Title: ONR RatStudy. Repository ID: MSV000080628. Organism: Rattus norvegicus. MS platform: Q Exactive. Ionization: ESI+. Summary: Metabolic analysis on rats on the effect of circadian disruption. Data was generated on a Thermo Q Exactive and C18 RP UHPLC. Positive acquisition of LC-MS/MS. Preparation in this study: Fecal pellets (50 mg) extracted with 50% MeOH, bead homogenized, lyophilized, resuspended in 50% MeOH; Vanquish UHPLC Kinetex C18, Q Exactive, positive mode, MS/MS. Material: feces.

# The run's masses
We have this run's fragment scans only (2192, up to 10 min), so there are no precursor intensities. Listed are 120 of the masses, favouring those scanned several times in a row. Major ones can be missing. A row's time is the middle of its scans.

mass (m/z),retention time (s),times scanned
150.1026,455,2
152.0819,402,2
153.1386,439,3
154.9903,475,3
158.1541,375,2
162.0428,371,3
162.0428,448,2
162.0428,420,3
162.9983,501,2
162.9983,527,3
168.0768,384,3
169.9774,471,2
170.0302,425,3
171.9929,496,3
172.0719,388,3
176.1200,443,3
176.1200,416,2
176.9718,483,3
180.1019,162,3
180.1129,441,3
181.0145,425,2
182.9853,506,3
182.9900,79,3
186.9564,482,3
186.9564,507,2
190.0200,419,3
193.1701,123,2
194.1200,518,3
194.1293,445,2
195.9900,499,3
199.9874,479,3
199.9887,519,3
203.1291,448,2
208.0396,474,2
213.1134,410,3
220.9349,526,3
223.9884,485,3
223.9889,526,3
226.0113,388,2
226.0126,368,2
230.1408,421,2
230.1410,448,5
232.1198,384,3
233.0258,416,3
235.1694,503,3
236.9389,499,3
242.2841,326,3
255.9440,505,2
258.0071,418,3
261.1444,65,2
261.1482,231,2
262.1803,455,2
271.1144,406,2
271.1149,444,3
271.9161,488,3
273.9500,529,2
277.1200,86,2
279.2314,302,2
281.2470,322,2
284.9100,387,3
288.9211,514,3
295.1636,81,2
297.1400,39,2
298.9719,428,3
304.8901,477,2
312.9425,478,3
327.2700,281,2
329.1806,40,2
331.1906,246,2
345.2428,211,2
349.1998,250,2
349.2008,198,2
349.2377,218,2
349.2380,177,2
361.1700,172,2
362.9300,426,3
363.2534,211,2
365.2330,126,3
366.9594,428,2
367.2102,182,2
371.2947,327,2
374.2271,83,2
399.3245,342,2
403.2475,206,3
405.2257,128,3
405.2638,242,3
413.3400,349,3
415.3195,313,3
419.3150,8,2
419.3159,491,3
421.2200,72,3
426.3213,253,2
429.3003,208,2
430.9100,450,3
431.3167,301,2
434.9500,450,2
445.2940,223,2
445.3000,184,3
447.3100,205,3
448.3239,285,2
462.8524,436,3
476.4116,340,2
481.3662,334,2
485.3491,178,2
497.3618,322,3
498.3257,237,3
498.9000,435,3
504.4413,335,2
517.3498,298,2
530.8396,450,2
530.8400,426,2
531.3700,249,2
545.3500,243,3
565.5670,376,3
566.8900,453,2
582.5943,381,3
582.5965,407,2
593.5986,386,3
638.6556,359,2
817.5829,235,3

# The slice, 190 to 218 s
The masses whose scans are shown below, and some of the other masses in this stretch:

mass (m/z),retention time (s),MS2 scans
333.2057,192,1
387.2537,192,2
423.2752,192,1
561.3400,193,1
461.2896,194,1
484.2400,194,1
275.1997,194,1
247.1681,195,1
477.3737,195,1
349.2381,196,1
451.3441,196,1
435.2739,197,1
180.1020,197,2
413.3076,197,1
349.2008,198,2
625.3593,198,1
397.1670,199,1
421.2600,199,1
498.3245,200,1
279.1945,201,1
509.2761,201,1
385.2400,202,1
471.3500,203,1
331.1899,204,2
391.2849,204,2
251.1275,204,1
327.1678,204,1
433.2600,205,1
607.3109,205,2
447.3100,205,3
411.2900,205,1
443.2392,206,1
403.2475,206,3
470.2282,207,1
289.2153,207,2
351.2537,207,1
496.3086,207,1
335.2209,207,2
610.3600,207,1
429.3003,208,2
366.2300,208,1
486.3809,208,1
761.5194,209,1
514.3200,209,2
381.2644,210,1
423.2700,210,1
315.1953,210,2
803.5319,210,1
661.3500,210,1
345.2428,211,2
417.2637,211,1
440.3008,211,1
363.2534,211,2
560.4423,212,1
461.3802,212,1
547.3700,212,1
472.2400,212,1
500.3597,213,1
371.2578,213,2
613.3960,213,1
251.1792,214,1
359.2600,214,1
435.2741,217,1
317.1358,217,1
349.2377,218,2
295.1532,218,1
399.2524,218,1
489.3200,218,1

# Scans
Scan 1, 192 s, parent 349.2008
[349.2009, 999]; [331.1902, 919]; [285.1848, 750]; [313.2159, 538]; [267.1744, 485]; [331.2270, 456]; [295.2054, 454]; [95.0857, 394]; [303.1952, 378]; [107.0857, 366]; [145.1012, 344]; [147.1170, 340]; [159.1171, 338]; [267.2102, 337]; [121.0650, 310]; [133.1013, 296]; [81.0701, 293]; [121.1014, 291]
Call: Ion C20H29O5+, likely [M+H]+ of C20H28O5; structure open.
Peak assignments: m/z 81.0701 C6H9+; m/z 95.0857 C7H11+; m/z 107.0857 C8H11+; m/z 121.0650 C8H9O+; m/z 121.1014 C9H13+; m/z 133.1013 C10H13+; m/z 145.1012 C11H13+; m/z 147.1170 C11H15+; m/z 159.1171 C12H15+ (loss of C8H14O5); m/z 267.1744 C19H23O+; m/z 285.1848 C19H25O2+ (loss of CH2O2 + H2O); m/z 303.1952 C19H27O3+ (loss of CH2O2); m/z 331.1902 C20H27O4+ (loss of H2O); m/z 349.2009 precursor

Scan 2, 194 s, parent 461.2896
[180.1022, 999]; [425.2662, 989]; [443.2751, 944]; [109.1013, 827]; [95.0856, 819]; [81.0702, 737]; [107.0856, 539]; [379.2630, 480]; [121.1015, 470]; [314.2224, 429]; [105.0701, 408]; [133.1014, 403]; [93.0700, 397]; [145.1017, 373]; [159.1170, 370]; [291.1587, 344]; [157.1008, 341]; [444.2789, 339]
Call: Best ion formula, uncertain: C27H41O6+. A better scan would help confirm this.
Candidates for C27H40O6 [M+H]+, with the chance of each: Lucidenic acid N, CC(CCC(=O)O)C1CC(=O)C2(C)C3=C(C(=O)CC12C)C1(C)CCC(O)C(C)(C)C1CC3O, p=0.14; CC1CCC2(OC1)OC1CC3C4CCC5CC(=O)OCCC5(C)C4CC(=O)OC3(C)C1C2C, p=0.04; other, p=0.82
Peak assignments: m/z 81.0702 C6H9+; m/z 93.0700 C7H9+; m/z 95.0856 C7H11+; m/z 105.0701 C8H9+; m/z 107.0856 C8H11+; m/z 109.1013 C8H13+; m/z 121.1015 C9H13+; m/z 133.1014 C10H13+; m/z 145.1017 C11H13+; m/z 157.1008 C12H13+; m/z 159.1170 C12H15+; m/z 291.1587 C17H23O4+ (loss of C10H18O2); m/z 314.2224 C21H30O2+•; m/z 379.2630 C26H35O2+; m/z 425.2662 C27H37O4+ (loss of 2 H2O)

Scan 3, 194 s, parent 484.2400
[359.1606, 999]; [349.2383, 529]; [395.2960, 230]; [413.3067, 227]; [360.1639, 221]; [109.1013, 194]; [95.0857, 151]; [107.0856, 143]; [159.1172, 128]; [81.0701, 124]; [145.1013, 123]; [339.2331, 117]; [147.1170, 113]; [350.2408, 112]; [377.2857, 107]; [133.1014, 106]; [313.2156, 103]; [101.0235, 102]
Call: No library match. No formula scored well. Small ions: 159.1172 C12H15+, 147.1170 C11H15+, 145.1013 C11H13+, 133.1014 C10H13+, 109.1013 C8H13+, 107.0856 C8H11+, 101.0235 C4H5O3+, 95.0857 C7H11+, 81.0701 C6H9+.

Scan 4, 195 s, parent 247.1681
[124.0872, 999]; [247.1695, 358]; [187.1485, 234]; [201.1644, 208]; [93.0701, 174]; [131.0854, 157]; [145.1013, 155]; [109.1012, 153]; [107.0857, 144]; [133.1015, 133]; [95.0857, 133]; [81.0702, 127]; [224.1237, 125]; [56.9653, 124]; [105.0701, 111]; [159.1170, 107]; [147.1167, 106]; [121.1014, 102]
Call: The ion is C16H23O2+.
Peak assignments: m/z 81.0702 C6H9+ (loss of C10H14O2); m/z 93.0701 C7H9+ (loss of C9H14O2); m/z 95.0857 C7H11+ (loss of C9H12O2); m/z 105.0701 C8H9+ (loss of C8H14O2); m/z 107.0857 C8H11+ (loss of C8H12O2); m/z 109.1012 C8H13+ (loss of C8H10O2); m/z 121.1014 C9H13+ (loss of C7H10O2); m/z 131.0854 C10H11+ (loss of C6H12O2); m/z 133.1015 C10H13+ (loss of C6H10O2); m/z 145.1013 C11H13+ (loss of C5H10O2); m/z 147.1167 C11H15+ (loss of C5H8O2); m/z 159.1170 C12H15+ (loss of C4H8O2); m/z 187.1485 C14H19+ (loss of C2H4O2); m/z 201.1644 C15H21+ (loss of CH2O2); m/z 247.1695 precursor

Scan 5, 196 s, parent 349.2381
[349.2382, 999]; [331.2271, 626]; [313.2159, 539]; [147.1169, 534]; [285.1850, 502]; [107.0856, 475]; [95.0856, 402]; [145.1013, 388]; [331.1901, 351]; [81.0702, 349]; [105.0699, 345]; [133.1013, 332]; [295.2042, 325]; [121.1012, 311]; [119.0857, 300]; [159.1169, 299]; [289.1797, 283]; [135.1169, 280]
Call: The ion is C21H33O4+.
Peak assignments: m/z 81.0702 C6H9+; m/z 95.0856 C7H11+; m/z 105.0699 C8H9+; m/z 107.0856 C8H11+; m/z 119.0857 C9H11+; m/z 121.1012 C9H13+; m/z 133.1013 C10H13+; m/z 135.1169 C10H15+; m/z 145.1013 C11H13+; m/z 147.1169 C11H15+; m/z 159.1169 C12H15+ (loss of C9H18O4); m/z 285.1850 C19H25O2+; m/z 289.1797 C18H25O3+ (loss of C3H8O); m/z 295.2042 C21H27O+ (loss of 3 H2O); m/z 313.2159 C21H29O2+ (loss of 2 H2O); m/z 331.2271 C21H31O3+ (loss of H2O); m/z 349.2382 precursor

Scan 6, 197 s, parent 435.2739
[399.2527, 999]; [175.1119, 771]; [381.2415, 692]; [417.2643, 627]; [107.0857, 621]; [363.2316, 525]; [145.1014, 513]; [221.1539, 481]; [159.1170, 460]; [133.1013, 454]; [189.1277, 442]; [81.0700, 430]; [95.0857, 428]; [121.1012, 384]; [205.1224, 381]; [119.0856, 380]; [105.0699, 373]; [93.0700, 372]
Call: The ion is C25H39O6+.
Peak assignments: m/z 81.0700 C6H9+; m/z 93.0700 C7H9+; m/z 95.0857 C7H11+; m/z 105.0699 C8H9+; m/z 107.0857 C8H11+; m/z 119.0856 C9H11+; m/z 121.1012 C9H13+; m/z 133.1013 C10H13+; m/z 145.1014 C11H13+; m/z 159.1170 C12H15+; m/z 175.1119 C12H15O+; m/z 189.1277 C13H17O+; m/z 205.1224 C13H17O2+; m/z 221.1539 C14H21O2+; m/z 363.2316 C25H31O2+; m/z 381.2415 C25H33O3+ (loss of 3 H2O); m/z 399.2527 C25H35O4+ (loss of 2 H2O); m/z 417.2643 C25H37O5+ (loss of H2O)

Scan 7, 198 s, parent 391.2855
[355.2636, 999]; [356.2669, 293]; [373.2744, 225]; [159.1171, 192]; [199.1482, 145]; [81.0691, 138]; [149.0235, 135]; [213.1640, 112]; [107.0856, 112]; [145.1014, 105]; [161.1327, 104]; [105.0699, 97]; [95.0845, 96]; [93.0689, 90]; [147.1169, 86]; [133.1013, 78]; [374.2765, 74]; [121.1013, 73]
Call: The ion is C24H39O4+. Class: Steroids and steroid derivatives.
Peak assignments: m/z 81.0691 C6H9+; m/z 93.0689 C7H9+; m/z 95.0845 C7H11+; m/z 105.0699 C8H9+; m/z 107.0856 C8H11+; m/z 121.1013 C9H13+; m/z 133.1013 C10H13+; m/z 145.1014 C11H13+; m/z 147.1169 C11H15+; m/z 149.0235 C8H5O3+; m/z 159.1171 C12H15+; m/z 161.1327 C12H17+; m/z 199.1482 C15H19+ (loss of C9H20O4); m/z 213.1640 C16H21+ (loss of C8H18O4); m/z 355.2636 C24H35O2+ (loss of 2 H2O); m/z 373.2744 C24H37O3+ (loss of H2O)

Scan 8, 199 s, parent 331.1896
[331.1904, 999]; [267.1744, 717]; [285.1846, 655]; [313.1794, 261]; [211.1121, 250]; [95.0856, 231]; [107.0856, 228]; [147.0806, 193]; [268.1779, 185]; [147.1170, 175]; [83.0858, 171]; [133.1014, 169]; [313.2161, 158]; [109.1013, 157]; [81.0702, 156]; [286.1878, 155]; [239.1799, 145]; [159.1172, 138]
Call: The ion is C20H27O4+.
Peak assignments: m/z 81.0702 C6H9+; m/z 83.0858 C6H11+; m/z 95.0856 C7H11+; m/z 107.0856 C8H11+; m/z 109.1013 C8H13+; m/z 133.1014 C10H13+ (loss of C10H14O4); m/z 147.0806 C10H11O+ (loss of C10H16O3); m/z 147.1170 C11H15+ (loss of C9H12O4); m/z 159.1172 C12H15+ (loss of C8H12O4); m/z 211.1121 C15H15O+ (loss of C5H12O3); m/z 239.1799 C18H23+ (loss of C2H4O4); m/z 267.1744 C19H23O+ (loss of CH2O2 + H2O); m/z 285.1846 C19H25O2+ (loss of CH2O2); m/z 313.1794 C20H25O3+ (loss of H2O); m/z 331.1904 precursor

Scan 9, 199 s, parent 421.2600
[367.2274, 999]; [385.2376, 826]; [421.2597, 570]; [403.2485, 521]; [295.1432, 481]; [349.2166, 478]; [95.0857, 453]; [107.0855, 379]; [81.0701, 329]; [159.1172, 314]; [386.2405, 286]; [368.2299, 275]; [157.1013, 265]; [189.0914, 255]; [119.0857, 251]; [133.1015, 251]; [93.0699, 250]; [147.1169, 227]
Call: Ion C24H37O6+, likely [M+H]+ of C24H36O6; structure open. Class: Steroids and steroid derivatives.
Peak assignments: m/z 81.0701 C6H9+; m/z 93.0699 C7H9+; m/z 95.0857 C7H11+; m/z 107.0855 C8H11+; m/z 119.0857 C9H11+; m/z 133.1015 C10H13+; m/z 147.1169 C11H15+; m/z 157.1013 C12H13+; m/z 159.1172 C12H15+; m/z 189.0914 C12H13O2+; m/z 349.2166 C24H29O2+; m/z 367.2274 C24H31O3+ (loss of 3 H2O); m/z 385.2376 C24H33O4+ (loss of 2 H2O); m/z 403.2485 C24H35O5+ (loss of H2O); m/z 421.2597 precursor

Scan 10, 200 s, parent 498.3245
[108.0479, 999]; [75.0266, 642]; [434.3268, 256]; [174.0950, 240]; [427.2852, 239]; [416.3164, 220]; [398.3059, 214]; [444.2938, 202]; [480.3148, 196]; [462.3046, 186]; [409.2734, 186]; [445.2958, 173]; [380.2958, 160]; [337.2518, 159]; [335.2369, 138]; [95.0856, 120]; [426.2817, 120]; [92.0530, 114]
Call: Ion C27H48NO5S+, likely [M+H]+ of C27H47NO5S; structure open. Class: Steroids and steroid derivatives.
Candidates for C27H47NO5S [M+H]+, with the chance of each: CC(CCC(=O)NCCS(C)=O)C1CCC2C3C(O)CC4CC(O)CCC4(C)C3CC(O)C12C, p=0.30; other, p=0.70
Peak assignments: m/z 75.0266 C3H7S+; m/z 92.0530 C3H10NS+; m/z 95.0856 C7H11+; m/z 108.0479 C3H10NOS+; m/z 174.0950 C8H16NOS+; m/z 335.2369 C24H31O+; m/z 337.2518 C24H33O+; m/z 398.3059 C26H40NO2+; m/z 416.3164 C26H42NO3+; m/z 426.2817 C27H40NOS+; m/z 427.2852 C24H43O4S+ (loss of C3H5NO); m/z 434.3268 C26H44NO4+ (loss of CH4OS); m/z 444.2938 C27H42NO2S+ (loss of 3 H2O); m/z 445.2958 C24H45O5S+ (loss of C3H3N); m/z 462.3046 C27H44NO3S+ (loss of 2 H2O); m/z 480.3148 C27H46NO4S+ (loss of H2O)

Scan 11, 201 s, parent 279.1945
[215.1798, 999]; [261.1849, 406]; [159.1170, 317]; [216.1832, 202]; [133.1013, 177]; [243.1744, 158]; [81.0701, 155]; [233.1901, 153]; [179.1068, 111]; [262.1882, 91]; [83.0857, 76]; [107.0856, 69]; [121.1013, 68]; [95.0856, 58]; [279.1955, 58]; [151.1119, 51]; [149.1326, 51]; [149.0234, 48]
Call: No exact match. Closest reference: 12,15-dihydroxy-7-methyl-8-oxabicyclo[11.3.0]hexadeca-2,10-dien-9-one, CC1CCCC=CC2CC(O)CC2C(O)C=CC(=O)O1 ([M+H-H2O]+ 263.1642), shifted by +16.0313 (+CH4). That gives C17H27O3+. The link is tentative.
Peak assignments: m/z 81.0701 C6H9+ (loss of C11H18O3); m/z 83.0857 C6H11+ (loss of C11H16O3); m/z 95.0856 C7H11+ (loss of C10H16O3); m/z 107.0856 C8H11+ (loss of C9H16O3); m/z 121.1013 C9H13+ (loss of C8H14O3); m/z 133.1013 C10H13+ (loss of C7H14O3); m/z 149.1326 C11H17+ (loss of C6H10O3); m/z 151.1119 C10H15O+ (loss of C7H12O2); m/z 159.1170 C12H15+ (loss of C5H12O3); m/z 179.1068 C11H15O2+ (loss of C6H12O); m/z 215.1798 C16H23+ (loss of CH2O2 + H2O); m/z 233.1901 C16H25O+ (loss of CH2O2); m/z 243.1744 C17H23O+ (loss of 2 H2O); m/z 261.1849 C17H25O2+ (loss of H2O); m/z 279.1955 precursor

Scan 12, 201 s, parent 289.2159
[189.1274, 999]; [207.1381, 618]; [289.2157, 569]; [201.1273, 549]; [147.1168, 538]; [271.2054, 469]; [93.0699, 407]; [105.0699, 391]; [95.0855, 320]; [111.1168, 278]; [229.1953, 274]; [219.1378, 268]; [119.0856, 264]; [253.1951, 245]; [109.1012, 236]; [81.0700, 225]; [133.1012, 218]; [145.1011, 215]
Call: The ion is C19H29O2+.
Peak assignments: m/z 81.0700 C6H9+; m/z 93.0699 C7H9+ (loss of C12H20O2); m/z 95.0855 C7H11+ (loss of C12H18O2); m/z 105.0699 C8H9+ (loss of C11H20O2); m/z 109.1012 C8H13+ (loss of C11H16O2); m/z 111.1168 C8H15+ (loss of C11H14O2); m/z 119.0856 C9H11+ (loss of C10H18O2); m/z 133.1012 C10H13+ (loss of C9H16O2); m/z 145.1011 C11H13+ (loss of C8H16O2); m/z 147.1168 C11H15+ (loss of C8H14O2); m/z 189.1274 C13H17O+ (loss of C6H12O); m/z 201.1273 C14H17O+ (loss of C5H12O); m/z 207.1381 C13H19O2+ (loss of C6H10); m/z 219.1378 C14H19O2+ (loss of C5H10); m/z 229.1953 C17H25+ (loss of C2H4O2); m/z 253.1951 C19H25+ (loss of 2 H2O); m/z 271.2054 C19H27O+ (loss of H2O); m/z 289.2157 precursor

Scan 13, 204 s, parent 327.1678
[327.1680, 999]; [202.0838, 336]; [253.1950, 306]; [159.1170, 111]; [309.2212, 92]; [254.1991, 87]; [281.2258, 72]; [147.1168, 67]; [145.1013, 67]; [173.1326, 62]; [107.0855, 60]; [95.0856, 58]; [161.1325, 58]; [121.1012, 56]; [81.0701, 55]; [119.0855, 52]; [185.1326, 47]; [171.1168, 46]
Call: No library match. No formula scored well. Small ions: 173.1326 C13H17+, 171.1168 C13H15+, 161.1325 C12H17+, 159.1170 C12H15+, 147.1168 C11H15+, 145.1013 C11H13+, 121.1012 C9H13+, 119.0855 C9H11+, 107.0855 C8H11+, 95.0856 C7H11+, 81.0701 C6H9+.

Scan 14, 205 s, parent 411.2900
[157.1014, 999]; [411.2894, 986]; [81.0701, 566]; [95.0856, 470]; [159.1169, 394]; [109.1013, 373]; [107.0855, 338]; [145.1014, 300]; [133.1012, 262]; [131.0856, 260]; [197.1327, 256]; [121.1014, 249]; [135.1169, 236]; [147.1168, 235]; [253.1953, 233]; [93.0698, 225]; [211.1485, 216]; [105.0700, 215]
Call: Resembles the [M+H-H2O]+ spectrum of Iloprost (CC#CCC(C)C(O)C=CC1C(O)CC2CC(=CCCCC(=O)O)CC21, m/z 343.2268); the precursor differs by +C5H8. That gives C27H39O3+. Treat the relationship as a lead only.
Peak assignments: m/z 81.0701 C6H9+; m/z 93.0698 C7H9+; m/z 95.0856 C7H11+; m/z 105.0700 C8H9+; m/z 107.0855 C8H11+; m/z 109.1013 C8H13+; m/z 121.1014 C9H13+; m/z 131.0856 C10H11+; m/z 133.1012 C10H13+; m/z 135.1169 C10H15+; m/z 145.1014 C11H13+; m/z 147.1168 C11H15+; m/z 157.1014 C12H13+; m/z 159.1169 C12H15+; m/z 197.1327 C15H17+; m/z 211.1485 C16H19+; m/z 253.1953 C19H25+ (loss of C8H14O3); m/z 411.2894 precursor

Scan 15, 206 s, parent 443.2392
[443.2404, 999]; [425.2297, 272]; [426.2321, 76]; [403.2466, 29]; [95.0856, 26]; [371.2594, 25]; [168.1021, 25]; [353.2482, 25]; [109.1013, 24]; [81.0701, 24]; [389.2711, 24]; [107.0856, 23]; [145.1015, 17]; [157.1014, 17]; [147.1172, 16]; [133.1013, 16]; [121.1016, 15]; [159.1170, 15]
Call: Best ion formula, uncertain: C24H36NaO6+.
Peak assignments: m/z 81.0701 C6H9+; m/z 95.0856 C7H11+; m/z 107.0856 C8H11+; m/z 109.1013 C8H13+; m/z 121.1016 C9H13+; m/z 133.1013 C10H13+; m/z 145.1015 C11H13+; m/z 147.1172 C11H15+; m/z 157.1014 C12H13+; m/z 159.1170 C12H15+; m/z 425.2297 C24H34NaO5+ (loss of H2O); m/z 443.2404 precursor

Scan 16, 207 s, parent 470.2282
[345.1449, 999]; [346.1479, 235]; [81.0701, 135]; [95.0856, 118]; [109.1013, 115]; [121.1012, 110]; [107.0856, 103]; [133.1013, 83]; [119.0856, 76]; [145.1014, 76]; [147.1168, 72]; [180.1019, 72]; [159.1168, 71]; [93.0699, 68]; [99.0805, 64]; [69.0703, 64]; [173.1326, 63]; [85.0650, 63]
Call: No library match. Candidate ion formulas, none certain: C25H32N3O6+, score 0.24. Small ions: 173.1326 C13H17+, 159.1168 C12H15+, 147.1168 C11H15+, 145.1014 C11H13+, 133.1013 C10H13+, 121.1012 C9H13+, 119.0856 C9H11+, 109.1013 C8H13+, 107.0856 C8H11+, 95.0856 C7H11+, 93.0699 C7H9+, 81.0701 C6H9+, 69.0703 C5H9+.

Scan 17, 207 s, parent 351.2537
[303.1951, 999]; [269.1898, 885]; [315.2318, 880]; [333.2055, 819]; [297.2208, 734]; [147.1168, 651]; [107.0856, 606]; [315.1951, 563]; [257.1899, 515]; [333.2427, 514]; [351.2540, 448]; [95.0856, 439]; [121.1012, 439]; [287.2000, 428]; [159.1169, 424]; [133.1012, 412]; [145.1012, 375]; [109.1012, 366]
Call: Best ion formula, uncertain: C21H35O4+.
Candidates for C21H34O4 [M+H]+, with the chance of each: 3alpha,20alpha,21-Trihydroxy-5beta-pregnane-11-one, CC12CC(=O)C3C(CCC4CC(O)CCC43C)C1CCC2C(O)CO, p=0.13; Pregnanetriolone, CC(O)C1(O)CCC2C3CCC4CC(O)CCC4(C)C3C(=O)CC21C, p=0.06; other, p=0.81
Peak assignments: m/z 95.0856 C7H11+; m/z 107.0856 C8H11+; m/z 109.1012 C8H13+; m/z 121.1012 C9H13+; m/z 133.1012 C10H13+; m/z 145.1012 C11H13+; m/z 147.1168 C11H15+; m/z 159.1169 C12H15+ (loss of C9H20O4); m/z 257.1899 C18H25O+; m/z 269.1898 C19H25O+; m/z 287.2000 C19H27O2+; m/z 297.2208 C21H29O+ (loss of 3 H2O); m/z 303.1951 C19H27O3+; m/z 315.2318 C21H31O2+ (loss of 2 H2O); m/z 333.2427 C21H33O3+ (loss of H2O); m/z 351.2540 precursor

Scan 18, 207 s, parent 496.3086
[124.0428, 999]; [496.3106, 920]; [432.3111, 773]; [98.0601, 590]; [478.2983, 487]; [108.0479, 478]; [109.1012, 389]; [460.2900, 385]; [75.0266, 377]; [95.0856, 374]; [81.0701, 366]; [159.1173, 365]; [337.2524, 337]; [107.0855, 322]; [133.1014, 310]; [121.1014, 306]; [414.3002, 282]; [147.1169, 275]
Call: Best ion formula, uncertain: C27H46NO5S+. A better scan would help confirm this.
Peak assignments: m/z 75.0266 C3H7S+; m/z 81.0701 C6H9+; m/z 95.0856 C7H11+; m/z 98.0601 C5H8NO+; m/z 107.0855 C8H11+; m/z 108.0479 C3H10NOS+; m/z 109.1012 C8H13+; m/z 121.1014 C9H13+; m/z 124.0428 C3H10NO2S+; m/z 133.1014 C10H13+; m/z 147.1169 C11H15+; m/z 159.1173 C12H15+; m/z 337.2524 C24H33O+; m/z 414.3002 C26H40NO3+; m/z 432.3111 C26H42NO4+ (loss of CH4OS); m/z 460.2900 C27H42NO3S+ (loss of 2 H2O); m/z 478.2983 C27H44NO4S+ (loss of H2O); m/z 496.3106 precursor

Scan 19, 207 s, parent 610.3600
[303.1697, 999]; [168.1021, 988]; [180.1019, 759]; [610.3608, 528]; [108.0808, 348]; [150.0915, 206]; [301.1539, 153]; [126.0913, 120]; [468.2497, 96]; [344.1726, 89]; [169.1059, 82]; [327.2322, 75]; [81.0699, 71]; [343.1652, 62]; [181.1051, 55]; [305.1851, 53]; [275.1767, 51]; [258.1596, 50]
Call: Tentatively Urobilinogen, CCC1=C(C)C(Cc2[nH]c(Cc3[nH]c(CC4NC(=O)C(C)=C4CC)c(C)c3CCC(=O)O)c(CCC(=O)O)c2C)NC1=O (C33H44N4O6, [M+NH4]+).
Candidates for C33H44N4O6 [M+NH4]+, with the chance of each: Urobilinogen, CCC1=C(C)C(Cc2[nH]c(Cc3[nH]c(CC4NC(=O)C(C)=C4CC)c(C)c3CCC(=O)O)c(CCC(=O)O)c2C)NC1=O, p=0.67; other, p=0.33
Peak assignments: m/z 81.0699 C6H9+; m/z 108.0808 C7H10N+; m/z 126.0913 C7H12NO+; m/z 150.0915 C9H12NO+; m/z 168.1021 C9H14NO2+; m/z 180.1019 C10H14NO2+; m/z 258.1596 C15H20N3O+; m/z 275.1767 C16H23N2O2+; m/z 301.1539 C17H21N2O3+; m/z 303.1697 C17H23N2O3+; m/z 305.1851 C17H25N2O3+; m/z 327.2322 C22H31O2+; m/z 343.1652 C19H23N2O4+; m/z 344.1726 C17H22N5O3+; m/z 468.2497 C26H34N3O5+ (loss of C7H14N2O); m/z 610.3608 precursor

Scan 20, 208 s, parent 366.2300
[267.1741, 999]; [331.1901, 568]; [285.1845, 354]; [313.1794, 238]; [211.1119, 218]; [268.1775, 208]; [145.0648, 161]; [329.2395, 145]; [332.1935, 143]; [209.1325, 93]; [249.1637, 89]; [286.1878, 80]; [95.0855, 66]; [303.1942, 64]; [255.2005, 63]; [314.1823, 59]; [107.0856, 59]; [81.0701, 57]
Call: Ion C20H32NO5+, likely [M+NH4]+ of C20H28O5; structure open. Class: Prenol lipids.
Peak assignments: m/z 81.0701 C6H9+; m/z 95.0855 C7H11+; m/z 107.0856 C8H11+; m/z 145.0648 C10H9O+; m/z 249.1637 C19H21+; m/z 267.1741 C19H23O+; m/z 285.1845 C19H25O2+; m/z 303.1942 C19H27O3+ (loss of CH5NO2); m/z 313.1794 C20H25O3+ (loss of 2 H2O + NH3); m/z 331.1901 C20H27O4+ (loss of H2O + NH3)

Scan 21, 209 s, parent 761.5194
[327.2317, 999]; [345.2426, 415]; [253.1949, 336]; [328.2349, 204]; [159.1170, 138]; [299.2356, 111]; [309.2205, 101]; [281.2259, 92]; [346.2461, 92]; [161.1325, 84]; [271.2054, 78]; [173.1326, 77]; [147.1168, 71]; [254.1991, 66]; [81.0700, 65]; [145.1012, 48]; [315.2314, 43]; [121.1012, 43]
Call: Best ion formula, uncertain: C44H73O10+.
Peak assignments: m/z 81.0700 C6H9+; m/z 121.1012 C9H13+; m/z 145.1012 C11H13+; m/z 147.1168 C11H15+; m/z 159.1170 C12H15+; m/z 161.1325 C12H17+; m/z 173.1326 C13H17+; m/z 253.1949 C19H25+; m/z 271.2054 C19H27O+; m/z 281.2259 C21H29+; m/z 299.2356 C21H31O+; m/z 309.2205 C22H29O+; m/z 315.2314 C21H31O2+; m/z 327.2317 C22H31O2+; m/z 345.2426 C22H33O3+

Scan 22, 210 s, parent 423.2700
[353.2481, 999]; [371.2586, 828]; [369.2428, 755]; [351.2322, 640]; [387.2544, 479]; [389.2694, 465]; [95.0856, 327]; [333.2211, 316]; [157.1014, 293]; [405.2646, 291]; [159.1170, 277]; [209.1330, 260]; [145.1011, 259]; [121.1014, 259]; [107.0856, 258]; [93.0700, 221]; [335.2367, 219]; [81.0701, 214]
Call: Best ion formula, uncertain: C24H39O6+.
Candidates for C24H38O6 [M+H]+, with the chance of each: CC(CCC(=O)O)C1CCC2C3C(=O)C(O)C4CC(O)CCC4(C)C3CC(O)C12C, p=0.08; CC(CCC(=O)O)C1CCC2C3C(O)CC4CC(O)CCC4(C)C3C(=O)C(O)C12C, p=0.07; other, p=0.85
Peak assignments: m/z 81.0701 C6H9+; m/z 93.0700 C7H9+; m/z 95.0856 C7H11+; m/z 107.0856 C8H11+; m/z 121.1014 C9H13+; m/z 145.1011 C11H13+; m/z 157.1014 C12H13+; m/z 159.1170 C12H15+; m/z 209.1330 C16H17+; m/z 333.2211 C24H29O+; m/z 351.2322 C24H31O2+; m/z 369.2428 C24H33O3+ (loss of 3 H2O); m/z 387.2544 C24H35O4+ (loss of 2 H2O); m/z 405.2646 C24H37O5+ (loss of H2O)

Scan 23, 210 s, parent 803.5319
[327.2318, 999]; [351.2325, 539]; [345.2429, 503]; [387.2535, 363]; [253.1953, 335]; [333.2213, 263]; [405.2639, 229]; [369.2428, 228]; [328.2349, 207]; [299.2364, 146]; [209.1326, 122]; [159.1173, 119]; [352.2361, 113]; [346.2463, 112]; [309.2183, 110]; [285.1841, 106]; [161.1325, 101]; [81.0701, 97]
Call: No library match. No formula scored well. Small ions: 161.1325 C12H17+, 159.1173 C12H15+, 81.0701 C6H9+.

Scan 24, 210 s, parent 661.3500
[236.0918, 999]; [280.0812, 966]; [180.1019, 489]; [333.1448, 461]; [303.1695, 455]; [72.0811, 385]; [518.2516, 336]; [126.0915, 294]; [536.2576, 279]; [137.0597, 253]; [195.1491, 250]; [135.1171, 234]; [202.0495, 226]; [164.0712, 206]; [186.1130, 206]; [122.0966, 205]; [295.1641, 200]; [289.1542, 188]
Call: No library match. No formula scored well. Small ions: 135.1171 C10H15+, 122.0966 C8H12N+, 72.0811 C4H10N+.

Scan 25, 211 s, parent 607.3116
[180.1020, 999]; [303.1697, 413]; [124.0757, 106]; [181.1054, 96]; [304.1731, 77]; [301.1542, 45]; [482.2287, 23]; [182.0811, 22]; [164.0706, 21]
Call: Best ion formula, uncertain: C33H43N4O7+. Class: Tetrapyrroles and derivatives.
Peak assignments: m/z 124.0757 C7H10NO+; m/z 180.1020 C10H14NO2+; m/z 301.1542 C17H21N2O3+; m/z 303.1697 C17H23N2O3+

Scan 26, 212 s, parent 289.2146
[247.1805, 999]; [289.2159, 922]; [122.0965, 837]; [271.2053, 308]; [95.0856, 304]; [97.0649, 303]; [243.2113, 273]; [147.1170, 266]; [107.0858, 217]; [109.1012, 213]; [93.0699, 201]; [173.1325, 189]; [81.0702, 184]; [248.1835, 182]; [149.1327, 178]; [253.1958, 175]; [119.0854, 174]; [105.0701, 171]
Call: Best ion formula, uncertain: C19H29O2+. A better scan would help confirm this.
Peak assignments: m/z 81.0702 C6H9+; m/z 93.0699 C7H9+ (loss of C12H20O2); m/z 95.0856 C7H11+ (loss of C12H18O2); m/z 97.0649 C6H9O+ (loss of C13H20O); m/z 105.0701 C8H9+ (loss of C11H20O2); m/z 107.0858 C8H11+ (loss of C11H18O2); m/z 109.1012 C8H13+ (loss of C11H16O2); m/z 119.0854 C9H11+ (loss of C10H18O2); m/z 147.1170 C11H15+ (loss of C8H14O2); m/z 149.1327 C11H17+ (loss of C8H12O2); m/z 173.1325 C13H17+ (loss of C6H12O2); m/z 243.2113 C18H27+ (loss of CH2O2); m/z 253.1958 C19H25+ (loss of 2 H2O); m/z 271.2053 C19H27O+ (loss of H2O); m/z 289.2159 precursor

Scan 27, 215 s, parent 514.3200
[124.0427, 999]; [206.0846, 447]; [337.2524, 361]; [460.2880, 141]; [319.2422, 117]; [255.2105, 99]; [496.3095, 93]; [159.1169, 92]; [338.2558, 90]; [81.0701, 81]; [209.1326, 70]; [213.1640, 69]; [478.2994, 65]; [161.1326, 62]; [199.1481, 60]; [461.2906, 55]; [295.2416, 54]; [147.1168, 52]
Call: Tentatively CC(CCC(=O)NCCS(C)(=O)=O)C1CCC2C3C(O)CC4CC(O)CCC4(C)C3CC(O)C12C or a related isomer (C27H47NO6S, [M+H]+). Class: Steroids and steroid derivatives.
Candidates for C27H47NO6S [M+H]+, with the chance of each: CC(CCC(=O)NCCS(C)(=O)=O)C1CCC2C3C(O)CC4CC(O)CCC4(C)C3CC(O)C12C, p=0.25; CC(CCC(=O)NCCS(C)(=O)=O)C1CCC2C3C(O)C(O)C4CC(O)CCC4(C)C3CCC12C (in silico), p=0.06; other, p=0.69
Peak assignments: m/z 81.0701 C6H9+; m/z 124.0427 C3H10NO2S+; m/z 147.1168 C11H15+; m/z 159.1169 C12H15+; m/z 161.1326 C12H17+; m/z 199.1481 C15H19+; m/z 206.0846 C8H16NO3S+; m/z 209.1326 C16H17+; m/z 213.1640 C16H21+; m/z 255.2105 C19H27+; m/z 319.2422 C24H31+; m/z 337.2524 C24H33O+; m/z 460.2880 C27H42NO3S+ (loss of 3 H2O); m/z 478.2994 C27H44NO4S+ (loss of 2 H2O); m/z 496.3095 C27H46NO5S+ (loss of H2O)

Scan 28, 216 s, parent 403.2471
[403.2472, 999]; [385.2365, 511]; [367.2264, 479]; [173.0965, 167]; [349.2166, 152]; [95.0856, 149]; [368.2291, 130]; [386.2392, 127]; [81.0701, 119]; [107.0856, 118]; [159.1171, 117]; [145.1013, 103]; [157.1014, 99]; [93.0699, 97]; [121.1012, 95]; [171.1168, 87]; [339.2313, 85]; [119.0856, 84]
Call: Level 3: related to the [M+H]+ ion of Digitoxigenin, CC12CCC(O)CC1CCC1C2CCC2(C)C(C3=CC(=O)OC3)CCC12O, with +CO (+27.9949 Da). So [M+H]+ of C24H34O5. The formula is firmer than the structure.
Peak assignments: m/z 81.0701 C6H9+; m/z 93.0699 C7H9+; m/z 95.0856 C7H11+; m/z 107.0856 C8H11+; m/z 119.0856 C9H11+; m/z 121.1012 C9H13+; m/z 145.1013 C11H13+; m/z 157.1014 C12H13+; m/z 159.1171 C12H15+; m/z 171.1168 C13H15+; m/z 173.0965 C12H13O+; m/z 339.2313 C23H31O2+ (loss of CH2O2 + H2O); m/z 349.2166 C24H29O2+ (loss of 3 H2O); m/z 367.2264 C24H31O3+ (loss of 2 H2O); m/z 385.2365 C24H33O4+ (loss of H2O); m/z 403.2472 precursor

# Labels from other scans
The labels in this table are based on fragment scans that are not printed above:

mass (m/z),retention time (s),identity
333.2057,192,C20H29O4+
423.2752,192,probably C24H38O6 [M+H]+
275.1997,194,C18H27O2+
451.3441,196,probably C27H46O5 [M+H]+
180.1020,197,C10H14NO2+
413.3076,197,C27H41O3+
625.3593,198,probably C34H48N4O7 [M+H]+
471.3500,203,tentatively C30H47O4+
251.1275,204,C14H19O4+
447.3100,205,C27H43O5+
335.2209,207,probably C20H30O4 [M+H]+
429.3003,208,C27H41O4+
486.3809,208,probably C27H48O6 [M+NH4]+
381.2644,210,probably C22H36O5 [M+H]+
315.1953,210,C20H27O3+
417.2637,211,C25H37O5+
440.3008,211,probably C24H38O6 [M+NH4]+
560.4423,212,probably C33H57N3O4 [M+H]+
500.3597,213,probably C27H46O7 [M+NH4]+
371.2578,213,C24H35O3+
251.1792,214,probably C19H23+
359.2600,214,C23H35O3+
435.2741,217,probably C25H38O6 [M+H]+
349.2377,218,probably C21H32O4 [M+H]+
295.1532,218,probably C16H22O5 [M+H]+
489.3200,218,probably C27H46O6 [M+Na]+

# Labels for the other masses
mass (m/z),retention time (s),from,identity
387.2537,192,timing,probably [M+H-2H2O]+ of the molecule that gives 423.2752 (C24H38O6)
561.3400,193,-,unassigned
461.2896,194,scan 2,tentatively C27H41O6+
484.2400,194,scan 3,unassigned
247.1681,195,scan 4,C16H23O2+
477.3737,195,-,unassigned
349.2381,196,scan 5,C21H33O4+
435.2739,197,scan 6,C25H39O6+
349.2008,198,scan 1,probably C20H28O5 [M+H]+
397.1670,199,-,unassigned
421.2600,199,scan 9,probably C24H36O6 [M+H]+
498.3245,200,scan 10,probably C27H47NO5S [M+H]+
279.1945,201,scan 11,C17H27O3+
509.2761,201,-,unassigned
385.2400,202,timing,probably [M+H-2H2O]+ of the molecule that gives 421.2600 (C24H36O6)
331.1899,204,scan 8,C20H27O4+
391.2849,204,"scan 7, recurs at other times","C24H39O4+ (perhaps background, or a peak's tail)"
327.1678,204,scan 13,unassigned
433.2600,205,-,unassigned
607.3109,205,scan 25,tentatively C33H43N4O7+
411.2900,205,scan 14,C27H39O3+
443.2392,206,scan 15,tentatively C24H36NaO6+
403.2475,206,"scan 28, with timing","probably C24H34O5 [M+H]+, though it may just be [M+Na]+ of the molecule that gives 381.2644 (C22H36O5)"
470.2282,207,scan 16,unassigned
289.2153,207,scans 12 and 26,C19H29O2+
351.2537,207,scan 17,tentatively C21H35O4+
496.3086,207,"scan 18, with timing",probably [M+H-H2O]+ of the molecule that gives 514.3200 (C27H47NO6S)
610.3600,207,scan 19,"tentatively Urobilinogen, C33H44N4O6 [M+NH4]+"
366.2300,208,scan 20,probably C20H28O5 [M+NH4]+
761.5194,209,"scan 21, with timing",probably [2M+H]+ of the molecule that gives 381.2644 (C22H36O5)
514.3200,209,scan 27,"tentatively CC(CCC(=O)NCCS(C)(=O)=O)C1CCC2C3C(O)CC4CC(O)CCC4(C)C3CC(O)C12C or an isomer, C27H47NO6S [M+H]+"
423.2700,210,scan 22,tentatively C24H39O6+
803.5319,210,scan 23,unassigned
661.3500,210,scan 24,unassigned
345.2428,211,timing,probably [M+H-2H2O]+ of the molecule that gives 381.2644 (C22H36O5)
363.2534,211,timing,probably [M+H-H2O]+ of the molecule that gives 381.2644 (C22H36O5)
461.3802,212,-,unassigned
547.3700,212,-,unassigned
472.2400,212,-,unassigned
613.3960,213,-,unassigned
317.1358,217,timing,probably [M+Na]+ of the molecule that gives 295.1532 (C16H22O5)
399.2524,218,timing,probably [M+H-2H2O]+ of the molecule that gives 435.2741 (C25H38O6)

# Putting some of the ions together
- At 192 s, 2 masses probably come from one molecule, C24H38O6: 423.2752 [M+H]+ and 387.2537 [M+H-2H2O]+.
- At 199 s, 2 masses probably come from one molecule, C24H36O6: 421.2600 [M+H]+ and 385.2400 [M+H-2H2O]+.
- At 209 s, 2 masses probably come from one molecule, tentatively CC(CCC(=O)NCCS(C)(=O)=O)C1CCC2C3C(O)CC4CC(O)CCC4(C)C3CC(O)C12C or an isomer (C27H47NO6S): 514.3200 [M+H]+ and 496.3086 [M+H-H2O]+.
- At 210 s, 4 masses probably come from one molecule, C22H36O5: 381.2644 [M+H]+, 363.2534 [M+H-H2O]+, 345.2428 [M+H-2H2O]+ and 761.5194 [2M+H]+.
- At 217 s, 2 masses probably come from one molecule, C25H38O6: 435.2741 [M+H]+ and 399.2524 [M+H-2H2O]+.
- At 218 s, 2 masses probably come from one molecule, C16H22O5: 295.1532 [M+H]+ and 317.1358 [M+Na]+.